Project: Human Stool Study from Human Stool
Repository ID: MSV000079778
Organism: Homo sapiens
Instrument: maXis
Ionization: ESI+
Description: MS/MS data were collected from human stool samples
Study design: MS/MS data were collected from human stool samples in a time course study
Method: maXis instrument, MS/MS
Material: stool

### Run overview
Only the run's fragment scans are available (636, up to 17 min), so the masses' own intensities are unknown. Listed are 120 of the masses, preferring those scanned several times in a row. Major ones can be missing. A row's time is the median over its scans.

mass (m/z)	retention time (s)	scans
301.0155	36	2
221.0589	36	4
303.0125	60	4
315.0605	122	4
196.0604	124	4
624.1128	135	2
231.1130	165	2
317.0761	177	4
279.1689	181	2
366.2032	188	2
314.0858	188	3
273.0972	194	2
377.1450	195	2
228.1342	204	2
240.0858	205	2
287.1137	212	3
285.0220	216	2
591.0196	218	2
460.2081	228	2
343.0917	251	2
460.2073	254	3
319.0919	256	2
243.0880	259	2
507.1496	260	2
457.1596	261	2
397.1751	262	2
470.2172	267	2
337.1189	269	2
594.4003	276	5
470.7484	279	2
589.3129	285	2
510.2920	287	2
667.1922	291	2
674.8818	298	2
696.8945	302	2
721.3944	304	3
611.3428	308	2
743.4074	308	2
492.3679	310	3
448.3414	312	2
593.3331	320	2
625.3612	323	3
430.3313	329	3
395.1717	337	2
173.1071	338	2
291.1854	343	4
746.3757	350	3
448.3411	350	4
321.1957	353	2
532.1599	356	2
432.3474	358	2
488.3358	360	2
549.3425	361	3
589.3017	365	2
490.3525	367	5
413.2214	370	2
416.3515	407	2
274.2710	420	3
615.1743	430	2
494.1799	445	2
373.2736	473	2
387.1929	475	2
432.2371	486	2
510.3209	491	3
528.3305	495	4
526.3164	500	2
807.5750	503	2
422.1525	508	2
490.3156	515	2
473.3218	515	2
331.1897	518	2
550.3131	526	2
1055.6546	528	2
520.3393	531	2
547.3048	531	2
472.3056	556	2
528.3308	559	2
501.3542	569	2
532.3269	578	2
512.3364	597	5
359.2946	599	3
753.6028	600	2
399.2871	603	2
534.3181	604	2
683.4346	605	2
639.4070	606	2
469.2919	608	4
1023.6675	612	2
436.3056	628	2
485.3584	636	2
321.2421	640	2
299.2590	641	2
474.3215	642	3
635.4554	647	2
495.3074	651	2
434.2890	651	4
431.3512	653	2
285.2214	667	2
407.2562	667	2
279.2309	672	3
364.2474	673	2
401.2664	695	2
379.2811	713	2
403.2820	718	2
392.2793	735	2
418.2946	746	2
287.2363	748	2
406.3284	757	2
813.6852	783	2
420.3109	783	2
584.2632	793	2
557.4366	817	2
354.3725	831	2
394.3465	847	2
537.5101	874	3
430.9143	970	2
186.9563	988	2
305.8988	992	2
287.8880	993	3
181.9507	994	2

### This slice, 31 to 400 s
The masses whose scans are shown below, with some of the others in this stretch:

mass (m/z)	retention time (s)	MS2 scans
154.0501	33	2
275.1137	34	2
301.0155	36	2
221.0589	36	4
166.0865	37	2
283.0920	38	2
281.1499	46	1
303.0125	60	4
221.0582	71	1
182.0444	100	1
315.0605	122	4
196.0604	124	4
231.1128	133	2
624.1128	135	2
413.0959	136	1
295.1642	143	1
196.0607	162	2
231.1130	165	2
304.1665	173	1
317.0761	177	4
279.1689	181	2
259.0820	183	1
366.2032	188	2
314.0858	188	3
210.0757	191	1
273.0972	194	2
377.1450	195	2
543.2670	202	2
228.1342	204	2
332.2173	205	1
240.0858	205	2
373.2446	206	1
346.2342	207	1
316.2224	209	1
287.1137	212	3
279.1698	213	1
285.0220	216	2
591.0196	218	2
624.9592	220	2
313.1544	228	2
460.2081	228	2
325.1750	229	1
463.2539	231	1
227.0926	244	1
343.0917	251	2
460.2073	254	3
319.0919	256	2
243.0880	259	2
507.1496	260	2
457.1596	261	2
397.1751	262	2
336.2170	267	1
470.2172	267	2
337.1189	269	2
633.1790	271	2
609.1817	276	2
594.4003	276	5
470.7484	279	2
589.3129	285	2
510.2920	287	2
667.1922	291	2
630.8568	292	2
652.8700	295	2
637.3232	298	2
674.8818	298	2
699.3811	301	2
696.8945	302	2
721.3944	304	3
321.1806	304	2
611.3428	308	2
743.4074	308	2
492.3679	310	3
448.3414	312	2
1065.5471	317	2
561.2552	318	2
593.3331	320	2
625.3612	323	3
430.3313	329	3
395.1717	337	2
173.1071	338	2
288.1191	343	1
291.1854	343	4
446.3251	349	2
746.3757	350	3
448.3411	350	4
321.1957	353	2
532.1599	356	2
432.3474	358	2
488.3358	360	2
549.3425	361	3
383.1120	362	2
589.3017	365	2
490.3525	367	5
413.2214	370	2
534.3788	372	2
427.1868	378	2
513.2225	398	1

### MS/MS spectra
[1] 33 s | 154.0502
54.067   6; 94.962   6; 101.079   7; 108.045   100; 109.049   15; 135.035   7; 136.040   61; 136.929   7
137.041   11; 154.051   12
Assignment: C7H8NO3+; most likely C7H7NO3 as [M+H]+. No structure assigned. A better scan would help confirm this. (p = 0.82).
Fragment ions:
  154.051 C7H8NO3+ precursor
  136.040 C7H6NO2+
  108.045 C6H6NO+
Candidates for C7H7NO3 [M+H]+, with the chance of each:
  3-Hydroxyanthranilic acid, Nc1c(O)cccc1C(=O)O 6%
  2-Amino-5-hydroxybenzoic acid, Nc1ccc(O)cc1C(=O)O 4%
  something else 90%

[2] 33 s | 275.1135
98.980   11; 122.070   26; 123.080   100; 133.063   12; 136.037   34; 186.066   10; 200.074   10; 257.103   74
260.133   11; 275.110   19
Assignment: Ranked ion formulas (unconfirmed): C13H15N4O3+ 0.49. Neutral losses: H2O to 257.103.

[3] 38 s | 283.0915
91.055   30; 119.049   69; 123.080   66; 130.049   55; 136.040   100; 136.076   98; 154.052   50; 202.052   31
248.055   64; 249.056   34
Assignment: Ion formula probably C12H15N2O6+. (p = 0.53).
Fragment ions:
  248.055 C12H10NO5+
  202.052 C11H8NO3+
  136.076 C8H10NO+
  136.040 C7H6NO2+
  130.049 C5H8NO3+
  123.080 C8H11O+
  119.049 C8H7O+
  91.055 C7H7+
Candidates for C12H14N2O6 [M+H]+, with the chance of each:
  NC(CCC(=O)Nc1ccc(O)c(C(=O)O)c1)C(=O)O 5%
  O=C(O)NCC(=O)NC(Cc1ccc(O)cc1)C(=O)O (in silico) 5%
  something else 90%

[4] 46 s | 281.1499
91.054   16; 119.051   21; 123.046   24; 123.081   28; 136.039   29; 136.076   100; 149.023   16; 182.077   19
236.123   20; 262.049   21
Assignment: C14H21N2O4+; most likely C14H20N2O4 as [M+H]+. No structure assigned. (p = 0.78). Likely class: Carboxylic acids and derivatives.
Fragment ions:
  149.023 C8H5O3+
  136.076 C8H10NO+
  136.039 C7H6NO2+
  123.081 C8H11O+
  123.046 C7H7O2+
  91.054 C7H7+
Candidates for C14H20N2O4 [M+H]+, with the chance of each:
  2-(5-aminopentanoylamino)-3-(4-hydroxyphenyl)propanoic acid, NCCCCC(=O)NC(Cc1ccc(O)cc1)C(=O)O 14%
  2-(3-aminopentanoylamino)-3-(4-hydroxyphenyl)propanoic acid, CCC(N)CC(=O)NC(Cc1ccc(O)cc1)C(=O)O 8%
  2-(butylcarbamoylamino)-3-(4-hydroxyphenyl)propanoic acid, CCCCNC(=O)NC(Cc1ccc(O)cc1)C(=O)O 4%
  2-(4-aminopentanoylamino)-3-(4-hydroxyphenyl)propanoic acid, CC(N)CCC(=O)NC(Cc1ccc(O)cc1)C(=O)O 4%
  CC(C)(N)CC(=O)NC(Cc1ccc(O)cc1)C(=O)O 4%
  something else 66%

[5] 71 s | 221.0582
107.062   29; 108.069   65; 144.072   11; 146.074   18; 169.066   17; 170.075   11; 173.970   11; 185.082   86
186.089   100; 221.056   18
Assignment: Ion formula probably C10H10ClN4+. (p = 0.55).
Fragment ions:
  221.056 C10H10ClN4+ precursor
  185.082 C10H9N4+
  107.062 C6H7N2+

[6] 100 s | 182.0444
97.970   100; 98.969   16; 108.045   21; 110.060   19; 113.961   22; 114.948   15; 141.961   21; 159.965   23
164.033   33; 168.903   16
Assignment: Ion formula probably C8H8NO4+. Much of the strong signal is not assigned to this ion.

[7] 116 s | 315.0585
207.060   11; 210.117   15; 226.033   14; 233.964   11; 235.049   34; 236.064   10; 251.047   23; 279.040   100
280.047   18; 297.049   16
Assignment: C15H11N2O6+; most likely C15H10N2O6 as [M+H]+. No structure assigned. A better scan would help confirm this. (p = 0.89).
Fragment ions:
  297.049 C15H9N2O5+
  226.033 C9H8NO6+

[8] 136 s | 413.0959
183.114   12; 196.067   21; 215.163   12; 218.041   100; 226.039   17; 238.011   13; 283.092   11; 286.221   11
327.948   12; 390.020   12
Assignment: Ion formula probably C18H18N2NaO8+. This ion alone may not settle the call. (p = 0.83).
Fragment ions:
  218.041 C9H9NNaO4+

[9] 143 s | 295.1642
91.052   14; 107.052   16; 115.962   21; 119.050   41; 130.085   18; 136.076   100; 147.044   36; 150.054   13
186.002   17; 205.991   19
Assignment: Ion formula probably C15H23N2O4+. (p = 0.55).
Fragment ions:
  150.054 C8H8NO2+
  147.044 C9H7O2+
  136.076 C8H10NO+
  130.085 C6H12NO2+
  119.050 C8H7O+
  91.052 C7H7+

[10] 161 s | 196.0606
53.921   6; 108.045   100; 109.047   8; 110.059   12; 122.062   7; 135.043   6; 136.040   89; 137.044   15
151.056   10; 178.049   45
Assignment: Likely N-Acetyl Mesalazine, CC(=O)Nc1ccc(O)c(C(=O)O)c1 (C9H9NO4, [M+H]+). (p = 0.82). Likely class: Benzene and substituted derivatives.
Fragment ions:
  178.049 C9H8NO3+
  136.040 C7H6NO2+
  135.043 C8H7O2+
  110.059 C6H8NO+
  108.045 C6H6NO+
Candidates for C9H9NO4 [M+H]+, with the chance of each:
  N-Acetyl Mesalazine, CC(=O)Nc1ccc(O)c(C(=O)O)c1 82%
  something else 18%

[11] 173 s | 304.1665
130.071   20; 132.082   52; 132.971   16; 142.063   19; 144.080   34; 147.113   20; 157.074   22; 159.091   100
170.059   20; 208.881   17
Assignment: C16H22N3O3+; most likely C16H21N3O3 as [M+H]+. No structure assigned. A better scan would help confirm this. (p = 0.72).
Fragment ions:
  170.059 C11H8NO+
  159.091 C10H11N2+
  147.113 C6H15N2O2+
  144.080 C10H10N+
  132.082 C9H10N+
Candidates for C16H21N3O3 [M+H]+, with the chance of each:
  tryptophylvaline, CC(C)C(NC(=O)C(N)Cc1c[nH]c2ccccc12)C(=O)O 18%
  CCCC(NC(=O)C(N)Cc1c[nH]c2ccccc12)C(=O)O (in silico) 3%
  2-(2-aminopentanoylamino)-3-(1H-indol-3-yl)propanoic acid, CCCC(N)C(=O)NC(Cc1c[nH]c2ccccc12)C(=O)O 3%
  Val-trp, CC(C)C(N)C(=O)NC(Cc1c[nH]c2ccccc12)C(=O)O 3%
  something else 73%

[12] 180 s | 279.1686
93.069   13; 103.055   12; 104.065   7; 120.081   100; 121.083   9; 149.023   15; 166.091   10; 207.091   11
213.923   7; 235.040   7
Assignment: C15H23N2O3+; most likely C15H22N2O3 as [M+H]+. No structure assigned. (p = 0.90). Likely class: Carboxylic acids and derivatives.
Fragment ions:
  149.023 C8H5O3+
  120.081 C8H10N+
  103.055 C8H7+
  93.069 C7H9+

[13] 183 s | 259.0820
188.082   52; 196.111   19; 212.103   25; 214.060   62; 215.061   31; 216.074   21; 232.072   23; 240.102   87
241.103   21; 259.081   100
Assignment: Neutral losses: HCN to 232.072, CH3NO to 214.060.

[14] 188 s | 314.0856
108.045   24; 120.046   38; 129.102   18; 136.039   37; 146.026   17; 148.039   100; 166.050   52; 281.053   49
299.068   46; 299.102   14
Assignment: C13H16NO8+; most likely C13H15NO8 as [M+H]+. No structure assigned. A better scan would help confirm this. (p = 0.79).
Fragment ions:
  166.050 C8H8NO3+
  148.039 C8H6NO2+
  136.039 C7H6NO2+
  120.046 C7H6NO+
  108.045 C6H6NO+

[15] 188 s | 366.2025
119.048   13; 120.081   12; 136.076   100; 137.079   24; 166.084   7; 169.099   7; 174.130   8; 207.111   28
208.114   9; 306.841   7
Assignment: Ion formula probably C18H28N3O5+. (p = 0.57).
Fragment ions:
  207.111 C11H15N2O2+
  169.099 C8H13N2O2+
  136.076 C8H10NO+
  120.081 C8H10N+
  119.048 C8H7O+
Candidates for C18H27N3O5 [M+H]+, with the chance of each:
  Tyr-Ala-Leu, CC(C)CC(NC(=O)C(C)NC(=O)C(N)Cc1ccc(O)cc1)C(=O)O 7%
  Ala-Tyr-Leu, CC(C)CC(NC(=O)C(Cc1ccc(O)cc1)NC(=O)C(C)N)C(=O)O 5%
  Tyr-Ala-Ile, CCC(C)C(NC(=O)C(C)NC(=O)C(N)Cc1ccc(O)cc1)C(=O)O 4%
  something else 84%

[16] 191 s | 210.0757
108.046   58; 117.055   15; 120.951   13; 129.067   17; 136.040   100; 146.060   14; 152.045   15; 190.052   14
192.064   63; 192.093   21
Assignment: Ion formula C10H12NO4+; adduct and structure open. Much of the strong signal is not assigned to this ion.

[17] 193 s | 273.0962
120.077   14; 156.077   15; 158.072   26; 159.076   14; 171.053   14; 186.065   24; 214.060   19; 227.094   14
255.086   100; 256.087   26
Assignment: Ranked ion formulas (unconfirmed): C13H13N4O3+ 0.21. Neutral losses: H2O to 255.086.

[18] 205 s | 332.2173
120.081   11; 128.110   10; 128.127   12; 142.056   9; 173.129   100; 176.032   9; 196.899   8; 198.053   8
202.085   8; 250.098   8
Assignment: C15H30N3O5+; most likely C15H29N3O5 as [M+H]+. No structure assigned. A better scan would help confirm this. (p = 0.88).
Fragment ions:
  176.032 C4H6N3O5+
  173.129 C8H17N2O2+
  120.081 C8H10N+

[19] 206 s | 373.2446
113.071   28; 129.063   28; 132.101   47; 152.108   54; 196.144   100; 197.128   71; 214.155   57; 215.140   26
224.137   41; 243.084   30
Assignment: C17H33N4O5+; most likely C17H32N4O5 as [M+H]+. No structure assigned. A better scan would help confirm this. (p = 0.81).
Fragment ions:
  224.137 C11H18N3O2+
  215.140 C10H19N2O3+
  214.155 C10H20N3O2+
  197.128 C10H17N2O2+
  196.144 C10H18N3O+
  152.108 C9H14NO+
  132.101 C6H14NO2+
  113.071 C5H9N2O+

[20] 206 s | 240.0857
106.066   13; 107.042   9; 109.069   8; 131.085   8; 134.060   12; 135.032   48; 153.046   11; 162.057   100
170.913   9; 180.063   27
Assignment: Ion formula C11H14NO5+; adduct and structure open. A better scan would help confirm this. Much of the strong signal is not assigned to this ion.

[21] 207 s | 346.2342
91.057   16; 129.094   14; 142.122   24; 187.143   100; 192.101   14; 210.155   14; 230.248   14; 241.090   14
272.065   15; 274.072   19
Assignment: Ion formula probably C16H32N3O5+. A better scan would help confirm this. Much of the strong signal is not assigned to this ion.

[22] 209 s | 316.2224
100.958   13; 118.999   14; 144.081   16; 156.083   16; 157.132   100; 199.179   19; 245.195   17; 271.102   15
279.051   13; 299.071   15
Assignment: C15H30N3O4+; most likely C15H29N3O4 as [M+H]+. No structure assigned. A better scan would help confirm this. (p = 0.74).
Fragment ions:
  199.179 C11H23N2O+
  157.132 C8H17N2O+
  156.083 C11H10N+
  144.081 C10H10N+
Candidates for C15H29N3O4 [M+H]+, with the chance of each:
  Leu-Ala-Leu, CC(C)CC(N)C(=O)NC(C)C(=O)NC(CC(C)C)C(=O)O 15%
  Ala-Leu-Leu, CC(C)CC(NC(=O)C(CC(C)C)NC(=O)C(C)N)C(=O)O 5%
  Ala-Leu-Ile, CCC(C)C(NC(=O)C(CC(C)C)NC(=O)C(C)N)C(=O)O 5%
  Ala-Ile-Ile, CCC(C)C(NC(=O)C(NC(=O)C(C)N)C(C)CC)C(=O)O 4%
  Ala-Ile-Leu, CCC(C)C(NC(=O)C(C)N)C(=O)NC(CC(C)C)C(=O)O 4%
  something else 67%

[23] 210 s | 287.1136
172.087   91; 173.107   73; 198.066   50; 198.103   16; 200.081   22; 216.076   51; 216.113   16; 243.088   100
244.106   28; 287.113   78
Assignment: Likely 10-(2-hydroxyethyl)-7,8-dimethylbenzo[g]pteridine-2,4-dione, Cc1cc2nc3c(=O)[nH]c(=O)nc-3n(CCO)c2cc1C (C14H14N4O3, [M+H]+). (p = 0.77). Likely class: Pteridines and derivatives.
Fragment ions:
  287.113 C14H15N4O3+ precursor
  244.106 C13H14N3O2+
  243.088 C12H11N4O2+
  216.113 C12H14N3O+
  216.076 C11H10N3O2+
  200.081 C11H10N3O+
  198.103 C12H12N3+
  198.066 C11H8N3O+
  173.107 C11H13N2+
  172.087 C10H10N3+
Candidates for C14H14N4O3 [M+H]+, with the chance of each:
  10-(2-hydroxyethyl)-7,8-dimethylbenzo[g]pteridine-2,4-dione, Cc1cc2nc3c(=O)[nH]c(=O)nc-3n(CCO)c2cc1C 77%
  something else 23%

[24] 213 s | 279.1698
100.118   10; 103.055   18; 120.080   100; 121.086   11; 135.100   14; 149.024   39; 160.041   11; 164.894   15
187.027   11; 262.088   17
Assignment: Ion formula probably C15H23N2O3+. (p = 0.55).
Fragment ions:
  149.024 C8H5O3+
  120.080 C8H10N+
  103.055 C8H7+

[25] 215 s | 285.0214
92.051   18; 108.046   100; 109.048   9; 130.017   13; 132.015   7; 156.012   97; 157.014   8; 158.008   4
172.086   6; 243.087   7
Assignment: Likely Sulfachloropyridazine, Nc1ccc(S(=O)(=O)Nc2ccc(Cl)nn2)cc1 (C10H9ClN4O2S, [M+H]+). (p = 0.82). Likely class: Benzene and substituted derivatives.
Fragment ions:
  172.086 C10H10N3+
  156.012 C6H6NO2S+ from *S(=O)(=O)c1ccc(N)cc1
  130.017 C4H5ClN3+ from *Nc1ccc(Cl)nn1
  108.046 C6H6NO+
Candidates for C10H9ClN4O2S [M+H]+, with the chance of each:
  Sulfachloropyridazine, Nc1ccc(S(=O)(=O)Nc2ccc(Cl)nn2)cc1 82%
  Sulfaclozine, Nc1ccc(S(=O)(=O)Nc2cncc(Cl)n2)cc1 6%
  something else 12%

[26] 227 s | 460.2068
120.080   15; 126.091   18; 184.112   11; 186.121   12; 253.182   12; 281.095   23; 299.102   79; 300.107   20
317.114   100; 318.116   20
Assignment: Ion formula probably C23H30N3O7+. A better scan would help confirm this. (p = 0.71).
Fragment ions:
  299.102 C16H15N2O4+
  184.112 C13H14N+
  126.091 C7H12NO+
  120.080 C8H10N+

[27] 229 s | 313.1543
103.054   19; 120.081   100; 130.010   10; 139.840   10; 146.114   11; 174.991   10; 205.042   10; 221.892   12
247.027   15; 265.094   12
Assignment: C18H21N2O3+; most likely C18H20N2O3 as [M+H]+. No structure assigned. (p = 0.84).
Fragment ions:
  265.094 C16H13N2O2+
  120.081 C8H10N+
  103.054 C8H7+
Candidates for C18H20N2O3 [M+H]+, with the chance of each:
  Phe-Phe, NC(Cc1ccccc1)C(=O)NC(Cc1ccccc1)C(=O)O 36%
  Cc1ccc(NC(=O)NC(Cc2ccccc2)C(=O)O)cc1C 4%
  something else 60%

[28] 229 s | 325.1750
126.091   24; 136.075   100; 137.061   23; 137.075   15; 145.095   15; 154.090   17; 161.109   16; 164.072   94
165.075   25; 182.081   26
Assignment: Ion formula probably C16H25N2O5+. This spectrum alone may not be enough to confirm it. (p = 0.61).
Fragment ions:
  182.081 C9H12NO3+
  164.072 C9H10NO2+
  161.109 C10H13N2+
  137.061 C8H9O2+
  136.075 C8H10NO+
  126.091 C7H12NO+

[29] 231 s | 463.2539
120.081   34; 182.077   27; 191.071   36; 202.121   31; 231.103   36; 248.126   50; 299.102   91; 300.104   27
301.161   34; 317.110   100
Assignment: Ranked ion formulas (unconfirmed): C23H35N4O6+ 0.68. If right, neutral C23H34N4O6, [M+H]+. If C23H35N4O6+: fragments: 317.110 C16H17N2O5+, 299.102 C11H15N4O6+, 231.103 C14H15O3+, 191.071 C11H11O3+, 182.077 C4H12N3O5+, 120.081 C8H10N+.

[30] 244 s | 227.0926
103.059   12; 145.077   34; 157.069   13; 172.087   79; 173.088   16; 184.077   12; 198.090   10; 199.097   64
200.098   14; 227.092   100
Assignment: Ion formula probably C12H11N4O+. (p = 0.57).
Fragment ions:
  227.092 C12H11N4O+ precursor
  199.097 C11H11N4+
  172.087 C10H10N3+
  145.077 C9H9N2+

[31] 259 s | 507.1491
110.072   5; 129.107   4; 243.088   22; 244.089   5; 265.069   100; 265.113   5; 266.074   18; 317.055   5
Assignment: Ion formula probably C24H20N8NaO4+. (p = 0.79).
Fragment ions:
  244.089 C16H10N3+
  110.072 C5H8N3+

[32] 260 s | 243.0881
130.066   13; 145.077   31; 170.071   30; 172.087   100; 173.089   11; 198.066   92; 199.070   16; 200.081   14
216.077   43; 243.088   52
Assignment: Putatively lumichrome (C12H10N4O2, [M+H]+): Cc1cc2nc3[nH]c(=O)[nH]c(=O)c3nc2cc1C. Class: Pteridines and derivatives.
Fragment ions:
  243.088 C12H11N4O2+ precursor
  216.077 C11H10N3O2+
  200.081 C11H10N3O+
  198.066 C11H8N3O+
  172.087 C10H10N3+
  170.071 C10H8N3+
  145.077 C9H9N2+
  130.066 C9H8N+

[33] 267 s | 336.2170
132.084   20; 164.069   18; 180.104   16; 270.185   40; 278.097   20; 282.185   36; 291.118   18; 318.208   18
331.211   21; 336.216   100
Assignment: Ion formula probably C19H30NO4+. Much of the strong signal is not assigned to this ion.

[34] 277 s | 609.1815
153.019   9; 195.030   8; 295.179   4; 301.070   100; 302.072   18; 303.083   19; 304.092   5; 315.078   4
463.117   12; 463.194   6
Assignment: [M+H]+ of C28H32O15; a weak lead is Diosmin, COc1ccc(-c2cc(=O)c3c(O)cc(OC4OC(COC5OC(C)C(O)C(O)C5O)C(O)C(O)C4O)cc3o2)cc1O or something close to it. (p = 0.70).
Fragment ions:
  463.194 C24H31O9+
  301.070 C16H13O6+
  195.030 C9H7O5+
  153.019 C7H5O4+
Candidates for C28H32O15 [M+H]+, with the chance of each:
  Diosmin, COc1ccc(-c2cc(=O)c3c(O)cc(OC4OC(COC5OC(C)C(O)C(O)C5O)C(O)C(O)C4O)cc3o2)cc1O 20%
  COc1ccc(-c2oc3cc(OC4OC(CO)C(O)C(O)C4OC4OC(C)C(O)C(O)C4O)cc(O)c3c(=O)c2O)cc1 10%
  something else 70%

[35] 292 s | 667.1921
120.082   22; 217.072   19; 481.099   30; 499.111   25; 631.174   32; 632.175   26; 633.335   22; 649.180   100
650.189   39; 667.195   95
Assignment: Neutral losses: H2O to 649.180, 2 H2O to 631.174.

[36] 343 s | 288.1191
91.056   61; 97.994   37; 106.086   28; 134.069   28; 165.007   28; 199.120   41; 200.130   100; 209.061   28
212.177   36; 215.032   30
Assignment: Fragments with one fitting formula: 106.086 C4H12NO2+.

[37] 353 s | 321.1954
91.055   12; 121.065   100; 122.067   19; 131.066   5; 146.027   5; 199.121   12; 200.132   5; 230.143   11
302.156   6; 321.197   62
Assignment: Ion formula probably C21H25N2O+. (p = 0.79).
Fragment ions:
  321.197 C21H25N2O+ precursor
  199.121 C13H15N2+
  121.065 C8H9O+
  91.055 C7H7+

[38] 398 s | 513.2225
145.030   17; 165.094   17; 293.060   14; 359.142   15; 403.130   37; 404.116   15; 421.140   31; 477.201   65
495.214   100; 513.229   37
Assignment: Ranked ion formulas (unconfirmed): C27H32F2N4O2P+ 0.10. Neutral losses: H2O to 495.214, 2 H2O to 477.201.

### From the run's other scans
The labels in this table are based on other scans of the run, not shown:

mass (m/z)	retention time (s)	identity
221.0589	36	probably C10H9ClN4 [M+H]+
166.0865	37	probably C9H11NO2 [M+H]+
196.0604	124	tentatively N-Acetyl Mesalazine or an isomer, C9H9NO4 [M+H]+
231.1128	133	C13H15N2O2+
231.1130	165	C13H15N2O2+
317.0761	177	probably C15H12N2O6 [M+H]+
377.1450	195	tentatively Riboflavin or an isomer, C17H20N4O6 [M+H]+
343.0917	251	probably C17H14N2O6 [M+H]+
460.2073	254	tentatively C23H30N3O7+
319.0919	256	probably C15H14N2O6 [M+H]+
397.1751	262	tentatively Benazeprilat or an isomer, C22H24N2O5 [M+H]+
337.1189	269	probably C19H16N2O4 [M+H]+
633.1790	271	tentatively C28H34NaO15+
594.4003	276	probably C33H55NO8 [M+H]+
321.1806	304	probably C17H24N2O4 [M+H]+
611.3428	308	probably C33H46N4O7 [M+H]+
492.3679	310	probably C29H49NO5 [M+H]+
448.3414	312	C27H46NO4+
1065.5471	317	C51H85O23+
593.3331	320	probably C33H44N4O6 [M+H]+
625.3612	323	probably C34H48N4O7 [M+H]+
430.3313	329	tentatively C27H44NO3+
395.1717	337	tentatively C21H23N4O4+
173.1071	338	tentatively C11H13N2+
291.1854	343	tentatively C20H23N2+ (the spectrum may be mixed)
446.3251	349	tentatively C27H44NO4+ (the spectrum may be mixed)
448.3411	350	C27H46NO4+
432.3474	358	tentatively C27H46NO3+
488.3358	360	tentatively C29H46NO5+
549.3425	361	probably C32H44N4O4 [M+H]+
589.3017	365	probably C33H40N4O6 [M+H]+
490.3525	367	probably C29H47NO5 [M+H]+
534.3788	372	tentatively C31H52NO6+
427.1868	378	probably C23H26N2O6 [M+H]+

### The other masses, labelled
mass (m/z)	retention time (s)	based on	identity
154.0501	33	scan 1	probably C7H7NO3 [M+H]+
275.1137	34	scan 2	unlabelled
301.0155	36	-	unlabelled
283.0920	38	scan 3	tentatively C12H15N2O6+
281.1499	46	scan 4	probably C14H20N2O4 [M+H]+
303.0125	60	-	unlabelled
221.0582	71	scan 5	tentatively C10H10ClN4+
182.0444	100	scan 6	tentatively C8H8NO4+ (the spectrum may be mixed)
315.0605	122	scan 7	probably C15H10N2O6 [M+H]+
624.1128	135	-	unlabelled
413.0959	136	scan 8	tentatively C18H18N2NaO8+
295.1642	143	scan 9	tentatively C15H23N2O4+
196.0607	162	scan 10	likely N-Acetyl Mesalazine, C9H9NO4 [M+H]+
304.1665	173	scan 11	probably C16H21N3O3 [M+H]+
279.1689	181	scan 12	probably C15H22N2O3 [M+H]+
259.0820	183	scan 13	unlabelled
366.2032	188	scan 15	tentatively C18H28N3O5+
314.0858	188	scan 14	probably C13H15NO8 [M+H]+
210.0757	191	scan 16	probably C10H12NO4+ (the spectrum may be mixed)
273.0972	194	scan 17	unlabelled
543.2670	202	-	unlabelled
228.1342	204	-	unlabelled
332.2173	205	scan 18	probably C15H29N3O5 [M+H]+
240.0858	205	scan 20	probably C11H14NO5+ (the spectrum may be mixed)
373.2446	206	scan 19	probably C17H32N4O5 [M+H]+
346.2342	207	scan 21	tentatively C16H32N3O5+ (the spectrum may be mixed)
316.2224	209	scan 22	probably C15H29N3O4 [M+H]+
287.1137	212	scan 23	likely 10-(2-hydroxyethyl)-7,8-dimethylbenzo[g]pteridine-2,4-dione, C14H14N4O3 [M+H]+
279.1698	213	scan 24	tentatively C15H23N2O3+
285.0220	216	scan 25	likely Sulfachloropyridazine, C10H9ClN4O2S [M+H]+, often an added standard
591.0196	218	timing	probably [2M+Na]+ of the molecule that gives 285.0220 (likely Sulfachloropyridazine), often an added standard
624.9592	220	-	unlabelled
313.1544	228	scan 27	probably C18H20N2O3 [M+H]+
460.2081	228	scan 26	tentatively C23H30N3O7+
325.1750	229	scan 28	tentatively C16H25N2O5+
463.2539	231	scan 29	unlabelled
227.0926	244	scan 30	tentatively C12H11N4O+
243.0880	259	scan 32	putatively lumichrome, C12H10N4O2 [M+H]+
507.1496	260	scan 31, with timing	probably [2M+Na]+ of the molecule that gives 243.0880 (putatively lumichrome)
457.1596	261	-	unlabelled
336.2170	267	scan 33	tentatively C19H30NO4+ (the spectrum may be mixed)
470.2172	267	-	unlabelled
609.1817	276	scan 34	tentatively Diosmin or an isomer, C28H32O15 [M+H]+
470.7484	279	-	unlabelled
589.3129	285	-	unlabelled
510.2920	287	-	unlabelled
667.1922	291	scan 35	unlabelled
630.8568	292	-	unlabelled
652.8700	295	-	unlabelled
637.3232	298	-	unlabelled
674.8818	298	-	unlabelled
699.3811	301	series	likely an ethoxylated polymer, in a series with steps of C2H4O
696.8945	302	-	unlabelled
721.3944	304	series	likely an ethoxylated polymer, in a series with steps of C2H4O
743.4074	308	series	likely an ethoxylated polymer, in a series with steps of C2H4O
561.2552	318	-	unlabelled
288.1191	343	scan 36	unlabelled
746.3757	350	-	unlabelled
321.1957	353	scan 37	tentatively C21H25N2O+
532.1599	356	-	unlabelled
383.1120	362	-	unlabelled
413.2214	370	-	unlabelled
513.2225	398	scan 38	unlabelled

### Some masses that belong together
- At 216 s, 2 masses probably come from one molecule, likely Sulfachloropyridazine (C10H9ClN4O2S), often an added standard: 285.0220 [M+H]+ and 591.0196 [2M+Na]+.
- At 259 s, 2 masses probably come from one molecule, putatively lumichrome (C12H10N4O2): 243.0880 [M+H]+ and 507.1496 [2M+Na]+.